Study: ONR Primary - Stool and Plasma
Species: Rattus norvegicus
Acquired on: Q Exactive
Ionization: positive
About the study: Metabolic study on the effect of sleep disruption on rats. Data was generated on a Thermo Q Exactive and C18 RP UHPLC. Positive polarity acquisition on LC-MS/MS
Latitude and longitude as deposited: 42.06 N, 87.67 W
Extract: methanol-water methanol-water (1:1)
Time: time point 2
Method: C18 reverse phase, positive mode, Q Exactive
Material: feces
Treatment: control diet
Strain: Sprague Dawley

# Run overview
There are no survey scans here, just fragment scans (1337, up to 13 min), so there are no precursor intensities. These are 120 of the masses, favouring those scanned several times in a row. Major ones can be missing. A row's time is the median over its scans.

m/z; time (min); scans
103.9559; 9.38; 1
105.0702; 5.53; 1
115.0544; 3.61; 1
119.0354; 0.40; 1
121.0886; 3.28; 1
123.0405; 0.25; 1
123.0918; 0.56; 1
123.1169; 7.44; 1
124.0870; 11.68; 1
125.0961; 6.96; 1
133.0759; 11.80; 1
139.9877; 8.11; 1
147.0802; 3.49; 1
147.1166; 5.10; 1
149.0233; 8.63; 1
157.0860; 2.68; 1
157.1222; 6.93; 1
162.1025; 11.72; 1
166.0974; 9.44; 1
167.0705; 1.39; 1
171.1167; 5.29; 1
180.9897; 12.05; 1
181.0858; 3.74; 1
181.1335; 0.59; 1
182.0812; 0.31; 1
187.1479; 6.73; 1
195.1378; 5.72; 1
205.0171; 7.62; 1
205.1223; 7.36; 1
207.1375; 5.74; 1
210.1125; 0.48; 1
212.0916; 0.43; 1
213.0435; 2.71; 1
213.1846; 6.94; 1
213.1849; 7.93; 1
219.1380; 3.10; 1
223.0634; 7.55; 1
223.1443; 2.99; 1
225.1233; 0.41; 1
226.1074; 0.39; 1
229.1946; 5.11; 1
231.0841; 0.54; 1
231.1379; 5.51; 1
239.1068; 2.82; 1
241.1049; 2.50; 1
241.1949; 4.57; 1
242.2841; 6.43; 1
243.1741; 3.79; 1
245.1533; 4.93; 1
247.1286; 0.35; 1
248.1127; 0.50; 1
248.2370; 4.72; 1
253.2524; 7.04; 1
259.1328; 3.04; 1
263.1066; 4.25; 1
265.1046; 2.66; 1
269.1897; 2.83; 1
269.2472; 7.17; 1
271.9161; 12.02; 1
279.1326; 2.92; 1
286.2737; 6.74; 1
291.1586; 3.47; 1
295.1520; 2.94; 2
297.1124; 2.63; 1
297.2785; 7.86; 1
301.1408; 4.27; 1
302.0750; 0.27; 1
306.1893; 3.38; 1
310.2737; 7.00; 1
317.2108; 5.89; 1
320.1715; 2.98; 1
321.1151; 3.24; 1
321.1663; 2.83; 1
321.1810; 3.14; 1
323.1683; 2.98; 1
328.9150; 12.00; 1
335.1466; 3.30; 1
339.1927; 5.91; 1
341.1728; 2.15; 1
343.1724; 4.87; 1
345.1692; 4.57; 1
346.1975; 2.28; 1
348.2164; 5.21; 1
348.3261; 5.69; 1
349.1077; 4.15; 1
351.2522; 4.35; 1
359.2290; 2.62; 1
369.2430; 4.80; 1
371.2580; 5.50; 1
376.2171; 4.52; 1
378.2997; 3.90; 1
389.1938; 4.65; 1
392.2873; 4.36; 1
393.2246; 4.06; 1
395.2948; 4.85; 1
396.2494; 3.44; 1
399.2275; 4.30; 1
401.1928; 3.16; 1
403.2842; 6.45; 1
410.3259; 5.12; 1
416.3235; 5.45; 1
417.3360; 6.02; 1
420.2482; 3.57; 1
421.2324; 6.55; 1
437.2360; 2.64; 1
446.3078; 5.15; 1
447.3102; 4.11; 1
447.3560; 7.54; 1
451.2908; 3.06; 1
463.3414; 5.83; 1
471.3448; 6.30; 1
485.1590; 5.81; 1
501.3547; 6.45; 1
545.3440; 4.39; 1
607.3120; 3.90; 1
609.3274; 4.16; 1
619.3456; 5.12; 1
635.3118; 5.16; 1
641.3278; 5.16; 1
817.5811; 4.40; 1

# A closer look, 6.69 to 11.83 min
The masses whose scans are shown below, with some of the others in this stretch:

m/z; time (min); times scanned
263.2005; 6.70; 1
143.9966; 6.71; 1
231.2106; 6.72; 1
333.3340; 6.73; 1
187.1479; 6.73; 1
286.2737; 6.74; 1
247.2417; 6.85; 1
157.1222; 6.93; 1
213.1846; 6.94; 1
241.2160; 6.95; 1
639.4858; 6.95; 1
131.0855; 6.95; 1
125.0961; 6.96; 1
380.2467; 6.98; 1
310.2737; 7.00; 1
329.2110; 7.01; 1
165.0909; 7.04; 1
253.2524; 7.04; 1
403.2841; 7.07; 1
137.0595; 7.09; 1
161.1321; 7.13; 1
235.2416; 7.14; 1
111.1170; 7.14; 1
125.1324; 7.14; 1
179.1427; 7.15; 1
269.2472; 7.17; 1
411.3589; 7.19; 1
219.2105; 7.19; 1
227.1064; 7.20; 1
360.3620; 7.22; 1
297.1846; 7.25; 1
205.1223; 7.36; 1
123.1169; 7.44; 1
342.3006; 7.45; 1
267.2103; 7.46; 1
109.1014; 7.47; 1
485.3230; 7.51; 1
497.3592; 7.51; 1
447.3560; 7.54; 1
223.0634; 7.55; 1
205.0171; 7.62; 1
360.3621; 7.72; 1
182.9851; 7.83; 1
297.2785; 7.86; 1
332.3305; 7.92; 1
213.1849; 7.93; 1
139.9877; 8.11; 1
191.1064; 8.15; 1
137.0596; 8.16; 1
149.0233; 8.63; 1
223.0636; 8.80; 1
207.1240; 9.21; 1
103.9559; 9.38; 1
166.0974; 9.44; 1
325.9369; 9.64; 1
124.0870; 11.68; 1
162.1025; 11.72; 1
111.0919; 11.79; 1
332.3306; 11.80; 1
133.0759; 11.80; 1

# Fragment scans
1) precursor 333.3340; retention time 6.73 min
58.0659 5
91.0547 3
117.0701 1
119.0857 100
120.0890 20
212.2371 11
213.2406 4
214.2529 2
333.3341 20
Tentatively dodecyl-[(4-ethylphenyl)methyl]-dimethylazanium, CCCCCCCCCCCC[N+](C)(C)Cc1ccc(CC)cc1 or a related isomer (C23H42N, [M]+). Confidence 0.66. Likely class: Benzene and substituted derivatives. What was isolated is the M+1 isotope of that ion.

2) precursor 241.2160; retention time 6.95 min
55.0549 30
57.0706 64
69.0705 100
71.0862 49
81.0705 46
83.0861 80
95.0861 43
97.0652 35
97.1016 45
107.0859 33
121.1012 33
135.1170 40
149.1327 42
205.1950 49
The ion is C15H29O2+. Confidence 1.00.
Fragment ions:
205.1950 = C15H25+ loss of 2 H2O
121.1012 = C9H13+
107.0859 = C8H11+
97.1016 = C7H13+
97.0652 = C6H9O+
95.0861 = C7H11+
83.0861 = C6H11+
81.0705 = C6H9+
71.0862 = C5H11+
69.0705 = C5H9+
57.0706 = C4H9+
55.0549 = C4H7+

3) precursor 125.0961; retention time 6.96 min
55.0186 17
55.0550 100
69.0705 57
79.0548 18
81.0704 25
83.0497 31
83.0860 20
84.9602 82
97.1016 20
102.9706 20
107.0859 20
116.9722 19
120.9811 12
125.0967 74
The ion is C8H13O+. Confidence 1.00.
Fragment ions:
125.0967 = C8H13O+ (precursor)
107.0859 = C8H11+ loss of H2O
97.1016 = C7H13+ loss of CO
83.0860 = C6H11+ loss of C2H2O
83.0497 = C5H7O+ loss of C3H6
81.0704 = C6H9+ loss of C2H4O
79.0548 = C6H7+ loss of C2H6O
69.0705 = C5H9+ loss of C3H4O
55.0550 = C4H7+ loss of C4H6O
55.0186 = C3H3O+ loss of C5H10

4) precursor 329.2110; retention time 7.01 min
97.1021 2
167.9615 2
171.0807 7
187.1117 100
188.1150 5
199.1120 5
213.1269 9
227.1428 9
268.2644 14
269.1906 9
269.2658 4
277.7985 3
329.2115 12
The ion is C21H29O3+. Confidence 1.00. Likely class: Prenol lipids.
Fragment ions:
329.2115 = C21H29O3+ (precursor)
269.1906 = C19H25O+ loss of C2H4O2
227.1428 = C16H19O+
213.1269 = C15H17O+
199.1120 = C14H15O+
187.1117 = C13H15O+
171.0807 = C12H11O+

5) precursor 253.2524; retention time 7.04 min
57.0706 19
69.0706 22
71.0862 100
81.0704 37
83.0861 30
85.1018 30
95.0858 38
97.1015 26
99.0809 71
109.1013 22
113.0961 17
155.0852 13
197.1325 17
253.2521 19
The ion is C17H33O+. Confidence 1.00.
Fragment ions:
253.2521 = C17H33O+ (precursor)
113.0961 = C7H13O+
109.1013 = C8H13+
99.0809 = C6H11O+
97.1015 = C7H13+
95.0858 = C7H11+
85.1018 = C6H13+
83.0861 = C6H11+
81.0704 = C6H9+
71.0862 = C5H11+
69.0706 = C5H9+
57.0706 = C4H9+

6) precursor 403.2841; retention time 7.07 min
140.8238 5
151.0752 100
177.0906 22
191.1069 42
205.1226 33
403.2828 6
The ion is C25H39O4+. Confidence 1.00.
Fragment ions:
403.2828 = C25H39O4+ (precursor)
205.1226 = C13H17O2+
191.1069 = C12H15O2+
177.0906 = C11H13O2+
151.0752 = C9H11O2+

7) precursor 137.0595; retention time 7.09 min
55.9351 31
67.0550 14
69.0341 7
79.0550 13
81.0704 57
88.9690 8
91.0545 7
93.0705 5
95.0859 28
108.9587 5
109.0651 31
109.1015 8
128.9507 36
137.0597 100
The ion is C8H9O2+. Confidence 1.00.
Fragment ions:
137.0597 = C8H9O2+ (precursor)
109.0651 = C7H9O+ loss of CO
93.0705 = C7H9+ loss of CO2
91.0545 = C7H7+ loss of CH2O2
81.0704 = C6H9+ loss of C2O2
79.0550 = C6H7+ loss of C2H2O2
69.0341 = C4H5O+ loss of C4H4O
67.0550 = C5H7+ loss of C3H2O2
Candidates for C8H8O2 [M+H]+, with the chance of each:
2,5-Dimethyl-1,4-benzoquinone, CC1=CC(=O)C(C)=CC1=O (0.07)
Phenylacetic acid, O=C(O)Cc1ccccc1 (0.05)
not listed (0.88)

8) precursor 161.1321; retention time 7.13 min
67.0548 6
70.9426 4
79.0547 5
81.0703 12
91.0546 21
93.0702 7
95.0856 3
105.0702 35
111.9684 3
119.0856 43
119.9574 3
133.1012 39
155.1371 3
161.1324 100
The ion is C12H17+. Confidence 0.99.
Fragment ions:
161.1324 = C12H17+ (precursor)
133.1012 = C10H13+ loss of C2H4
119.0856 = C9H11+ loss of C3H6
105.0702 = C8H9+ loss of C4H8
95.0856 = C7H11+ loss of C5H6
93.0702 = C7H9+ loss of C5H8
91.0546 = C7H7+ loss of C5H10
81.0703 = C6H9+ loss of C6H8
79.0547 = C6H7+ loss of C6H10
67.0548 = C5H7+ loss of C7H10

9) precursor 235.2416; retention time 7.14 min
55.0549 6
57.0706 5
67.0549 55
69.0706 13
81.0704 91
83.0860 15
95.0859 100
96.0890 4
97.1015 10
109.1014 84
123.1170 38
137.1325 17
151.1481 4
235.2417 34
The ion is C17H31+. Confidence 1.00.
Fragment ions:
235.2417 = C17H31+ (precursor)
137.1325 = C10H17+ loss of C7H14
123.1170 = C9H15+
109.1014 = C8H13+
97.1015 = C7H13+
95.0859 = C7H11+
83.0860 = C6H11+
81.0704 = C6H9+
69.0706 = C5H9+
67.0549 = C5H7+
57.0706 = C4H9+
55.0549 = C4H7+
Candidates, with the chance of each:
heptadeca-8,10-dien-7-ol, CCCCCCC=CC=CC(O)CCCCCC as [M+H-H2O]+ (0.12)
heptadeca-9,11-dien-8-ol, CCCCCC=CC=CC(O)CCCCCCC as [M+H-H2O]+ (0.12)
heptadeca-7,9-dien-6-ol, CCCCCCCC=CC=CC(O)CCCCC as [M+H-H2O]+ (0.12)
3Z,6Z,9Z-Heptadecatriene, CCC=CCC=CCC=CCCCCCCC as [M+H]+ (0.08)
not listed (0.56)

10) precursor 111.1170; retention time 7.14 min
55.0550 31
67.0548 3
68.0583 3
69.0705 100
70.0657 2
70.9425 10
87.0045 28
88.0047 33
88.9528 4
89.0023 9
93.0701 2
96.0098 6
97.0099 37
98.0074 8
The ion is C8H15+. Confidence 0.99.
Fragment ions:
69.0705 = C5H9+ loss of C3H6
55.0550 = C4H7+ loss of C4H8

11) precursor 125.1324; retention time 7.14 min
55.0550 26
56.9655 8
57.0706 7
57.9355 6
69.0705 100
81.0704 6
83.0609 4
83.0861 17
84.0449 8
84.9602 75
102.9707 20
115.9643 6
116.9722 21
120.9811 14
The ion is C9H17+. Confidence 0.99.
Fragment ions:
83.0861 = C6H11+ loss of C3H6
81.0704 = C6H9+ loss of C3H8
69.0705 = C5H9+ loss of C4H8
57.0706 = C4H9+ loss of C5H8
55.0550 = C4H7+ loss of C5H10

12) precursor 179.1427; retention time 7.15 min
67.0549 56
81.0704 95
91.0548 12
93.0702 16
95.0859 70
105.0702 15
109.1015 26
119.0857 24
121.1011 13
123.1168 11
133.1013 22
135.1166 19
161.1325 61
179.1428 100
The ion is C12H19O+. Confidence 1.00.
Fragment ions:
179.1428 = C12H19O+ (precursor)
161.1325 = C12H17+ loss of H2O
135.1166 = C10H15+ loss of C2H4O
133.1013 = C10H13+ loss of C2H6O
123.1168 = C9H15+ loss of C3H4O
121.1011 = C9H13+ loss of C3H6O
119.0857 = C9H11+ loss of C3H8O
109.1015 = C8H13+ loss of C4H6O
105.0702 = C8H9+ loss of C4H10O
95.0859 = C7H11+ loss of C5H8O
93.0702 = C7H9+ loss of C5H10O
91.0548 = C7H7+ loss of C5H12O
81.0704 = C6H9+ loss of C6H10O
67.0549 = C5H7+

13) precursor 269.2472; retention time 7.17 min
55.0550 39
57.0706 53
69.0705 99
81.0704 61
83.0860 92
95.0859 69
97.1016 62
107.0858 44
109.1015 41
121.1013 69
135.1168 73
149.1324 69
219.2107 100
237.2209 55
The ion is C17H33O2+. Confidence 1.00. Likely class: Fatty Acyls.
Fragment ions:
237.2209 = C16H29O+ loss of CH4O
219.2107 = C16H27+
135.1168 = C10H15+
121.1013 = C9H13+
109.1015 = C8H13+
107.0858 = C8H11+
97.1016 = C7H13+
95.0859 = C7H11+
83.0860 = C6H11+
81.0704 = C6H9+
69.0705 = C5H9+
57.0706 = C4H9+
55.0550 = C4H7+
Candidates for C17H34O3 [M+H-H2O]+, with the chance of each:
methyl 7-hydroxyhexadecanoate, CCCCCCCCCC(O)CCCCCC(=O)OC (0.07)
methyl 10-hydroxyhexadecanoate, CCCCCCC(O)CCCCCCCCC(=O)OC (0.07)
methyl 8-hydroxyhexadecanoate, CCCCCCCCC(O)CCCCCCC(=O)OC (0.06)
methyl 6-hydroxyhexadecanoate, CCCCCCCCCCC(O)CCCCC(=O)OC (0.05)
methyl 9-hydroxyhexadecanoate, CCCCCCCC(O)CCCCCCCC(=O)OC (0.03)
not listed (0.72)

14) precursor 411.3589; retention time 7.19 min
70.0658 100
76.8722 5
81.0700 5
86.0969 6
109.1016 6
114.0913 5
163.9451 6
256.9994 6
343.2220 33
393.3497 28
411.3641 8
Ion formula probably C24H47N2O3+. Confidence 0.61.
Fragment ions:
114.0913 = C6H12NO+
109.1016 = C8H13+
86.0969 = C5H12N+
81.0700 = C6H9+
70.0658 = C4H8N+

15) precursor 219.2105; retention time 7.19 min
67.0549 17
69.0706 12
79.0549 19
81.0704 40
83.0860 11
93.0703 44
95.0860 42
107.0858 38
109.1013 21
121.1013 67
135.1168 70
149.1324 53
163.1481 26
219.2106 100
The ion is C16H27+. Confidence 1.00.
Fragment ions:
219.2106 = C16H27+ (precursor)
163.1481 = C12H19+ loss of C4H8
149.1324 = C11H17+ loss of C5H10
135.1168 = C10H15+ loss of C6H12
121.1013 = C9H13+ loss of C7H14
109.1013 = C8H13+
107.0858 = C8H11+
95.0860 = C7H11+
93.0703 = C7H9+
83.0860 = C6H11+
81.0704 = C6H9+
79.0549 = C6H7+
69.0706 = C5H9+
67.0549 = C5H7+

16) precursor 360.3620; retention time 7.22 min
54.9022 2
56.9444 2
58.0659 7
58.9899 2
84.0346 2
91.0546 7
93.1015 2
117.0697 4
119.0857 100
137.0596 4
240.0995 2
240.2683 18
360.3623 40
Tentatively (4-ethylphenyl)methyl-dimethyl-tetradecylazanium, CCCCCCCCCCCCCC[N+](C)(C)Cc1ccc(CC)cc1 or a related isomer (C25H46N, [M]+). Confidence 0.61. Likely class: Benzene and substituted derivatives.
Fragment ions:
360.3623 = C25H46N+ (precursor)
240.2683 = C16H34N+
119.0857 = C9H11+
91.0546 = C7H7+
58.0659 = C3H8N+

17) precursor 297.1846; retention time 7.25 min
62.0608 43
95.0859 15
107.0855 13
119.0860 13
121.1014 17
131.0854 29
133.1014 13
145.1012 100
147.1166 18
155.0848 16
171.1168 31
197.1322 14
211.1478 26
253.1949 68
The ion is C20H25O2+. Confidence 0.95.
Fragment ions:
253.1949 = C19H25+ loss of CO2
211.1478 = C16H19+ loss of C4H6O2
197.1322 = C15H17+
171.1168 = C13H15+
155.0848 = C12H11+
147.1166 = C11H15+
145.1012 = C11H13+
133.1014 = C10H13+
131.0854 = C10H11+
121.1014 = C9H13+
119.0860 = C9H11+
107.0855 = C8H11+
95.0859 = C7H11+

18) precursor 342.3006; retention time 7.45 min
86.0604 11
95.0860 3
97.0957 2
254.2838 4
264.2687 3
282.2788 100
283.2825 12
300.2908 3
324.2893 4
The ion is C20H40NO3+. Confidence 1.00.
Fragment ions:
324.2893 = C20H38NO2+ loss of H2O
282.2788 = C18H36NO+ loss of C2H4O2
86.0604 = C4H8NO+
Candidates, with the chance of each:
CCCCCCCCCCCCCCCC(=O)C(CO)NC(C)=O as [M+H]+ (in silico) (0.16)
[(2S,3S,4R)-2-amino-3,4-dihydroxyoctadecyl] acetate, CCCCCCCCCCCCCCC(O)C(O)C(N)COC(C)=O as [M+H-H2O]+ (0.04)
not listed (0.80)

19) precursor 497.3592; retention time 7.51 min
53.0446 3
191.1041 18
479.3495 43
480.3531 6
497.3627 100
Ion C30H50NaO4+, likely [M+Na]+ of C30H50O4; structure open. Confidence 0.97. Likely class: Prenol lipids.
Fragment ions:
497.3627 = C30H50NaO4+ (precursor)
479.3495 = C30H48NaO3+ loss of H2O
191.1041 = C10H16NaO2+

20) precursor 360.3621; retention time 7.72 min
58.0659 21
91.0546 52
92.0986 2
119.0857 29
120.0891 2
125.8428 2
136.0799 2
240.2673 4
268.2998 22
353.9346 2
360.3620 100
Ion C25H46N+, likely [M]+ of C25H46N; structure open. Confidence 0.96. Likely class: Benzene and substituted derivatives.
Fragment ions:
360.3620 = C25H46N+ (precursor)
268.2998 = C18H38N+ loss of C7H8
119.0857 = C9H11+
91.0546 = C7H7+
58.0659 = C3H8N+
Candidates for C25H46N [M]+, with the chance of each:
(4-ethylphenyl)methyl-dimethyl-tetradecylazanium, CCCCCCCCCCCCCC[N+](C)(C)Cc1ccc(CC)cc1 (0.49)
Cetalkonium, CCCCCCCCCCCCCCCC[N+](C)(C)Cc1ccccc1 (0.13)
not listed (0.38)

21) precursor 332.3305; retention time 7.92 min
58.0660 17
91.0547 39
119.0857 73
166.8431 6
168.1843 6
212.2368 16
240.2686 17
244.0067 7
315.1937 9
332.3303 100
Ion formula probably C23H42N+. Confidence 0.79.
Fragment ions:
332.3303 = C23H42N+ (precursor)
240.2686 = C16H34N+ loss of C7H8
212.2368 = C14H30N+
119.0857 = C9H11+
91.0547 = C7H7+
58.0660 = C3H8N+
Candidates for C23H42N [M]+, with the chance of each:
dodecyl-[(4-ethylphenyl)methyl]-dimethylazanium, CCCCCCCCCCCC[N+](C)(C)Cc1ccc(CC)cc1 (0.27)
Benzyl-dimethyl-tetradecylammonium, CCCCCCCCCCCCCC[N+](C)(C)Cc1ccccc1 (0.08)
dodecyl-dimethyl-(1-phenylpropan-2-yl)azanium, CCCCCCCCCCCC[N+](C)(C)C(C)Cc1ccccc1 (0.06)
not listed (0.59)

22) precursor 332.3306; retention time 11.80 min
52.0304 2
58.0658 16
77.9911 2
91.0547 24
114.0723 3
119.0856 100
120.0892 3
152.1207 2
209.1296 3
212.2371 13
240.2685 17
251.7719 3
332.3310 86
Ion formula probably C23H42N+. Confidence 0.79.
Fragment ions:
332.3310 = C23H42N+ (precursor)
240.2685 = C16H34N+ loss of C7H8
212.2371 = C14H30N+
119.0856 = C9H11+
91.0547 = C7H7+
58.0658 = C3H8N+
Candidates for C23H42N [M]+, with the chance of each:
dodecyl-[(4-ethylphenyl)methyl]-dimethylazanium, CCCCCCCCCCCC[N+](C)(C)Cc1ccc(CC)cc1 (0.27)
Benzyl-dimethyl-tetradecylammonium, CCCCCCCCCCCCCC[N+](C)(C)Cc1ccccc1 (0.08)
dodecyl-dimethyl-(1-phenylpropan-2-yl)azanium, CCCCCCCCCCCC[N+](C)(C)C(C)Cc1ccccc1 (0.06)
not listed (0.59)

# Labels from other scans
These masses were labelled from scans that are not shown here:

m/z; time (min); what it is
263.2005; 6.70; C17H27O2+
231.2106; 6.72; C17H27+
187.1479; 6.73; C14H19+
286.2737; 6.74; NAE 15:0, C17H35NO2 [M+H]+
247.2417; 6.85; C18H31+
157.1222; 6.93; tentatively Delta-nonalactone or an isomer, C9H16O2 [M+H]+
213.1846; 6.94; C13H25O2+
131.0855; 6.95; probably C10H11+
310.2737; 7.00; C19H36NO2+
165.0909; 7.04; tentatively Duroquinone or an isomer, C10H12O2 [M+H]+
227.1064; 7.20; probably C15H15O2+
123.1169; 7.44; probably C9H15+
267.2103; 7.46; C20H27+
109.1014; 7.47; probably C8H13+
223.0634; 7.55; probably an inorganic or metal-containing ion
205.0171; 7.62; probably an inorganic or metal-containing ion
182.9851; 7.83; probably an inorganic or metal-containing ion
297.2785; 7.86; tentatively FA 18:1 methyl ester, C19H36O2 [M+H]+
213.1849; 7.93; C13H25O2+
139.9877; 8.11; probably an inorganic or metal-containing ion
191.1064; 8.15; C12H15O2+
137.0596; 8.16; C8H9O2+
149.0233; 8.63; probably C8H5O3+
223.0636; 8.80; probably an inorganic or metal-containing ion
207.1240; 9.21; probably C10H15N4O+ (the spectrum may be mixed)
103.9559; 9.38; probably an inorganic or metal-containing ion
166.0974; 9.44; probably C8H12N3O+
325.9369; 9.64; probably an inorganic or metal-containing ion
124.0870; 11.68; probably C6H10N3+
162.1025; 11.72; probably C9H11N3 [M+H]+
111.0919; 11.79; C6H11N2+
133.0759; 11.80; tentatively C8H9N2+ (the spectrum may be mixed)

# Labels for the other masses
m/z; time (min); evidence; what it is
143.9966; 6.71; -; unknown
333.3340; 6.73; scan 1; perhaps an isotope peak of C23H42N+
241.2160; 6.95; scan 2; C15H29O2+
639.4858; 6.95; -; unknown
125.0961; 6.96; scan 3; C8H13O+
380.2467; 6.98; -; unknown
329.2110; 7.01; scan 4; C21H29O3+
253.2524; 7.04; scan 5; C17H33O+
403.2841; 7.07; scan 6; C25H39O4+
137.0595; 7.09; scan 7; C8H9O2+
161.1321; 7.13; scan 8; C12H17+
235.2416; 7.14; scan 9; C17H31+
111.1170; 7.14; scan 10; C8H15+
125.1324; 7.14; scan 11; C9H17+
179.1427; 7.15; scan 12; C12H19O+
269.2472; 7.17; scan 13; C17H33O2+
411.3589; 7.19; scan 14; tentatively C24H47N2O3+
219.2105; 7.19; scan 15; C16H27+
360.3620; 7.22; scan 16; tentatively (4-ethylphenyl)methyl-dimethyl-tetradecylazanium or an isomer, C25H46N [M]+, usually a lab contaminant
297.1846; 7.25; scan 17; C20H25O2+
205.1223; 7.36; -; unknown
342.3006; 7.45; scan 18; C20H40NO3+
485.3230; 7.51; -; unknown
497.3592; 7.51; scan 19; probably C30H50O4 [M+Na]+
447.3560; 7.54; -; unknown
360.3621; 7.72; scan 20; probably C25H46N [M]+
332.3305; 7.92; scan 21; tentatively C23H42N+
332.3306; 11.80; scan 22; tentatively C23H42N+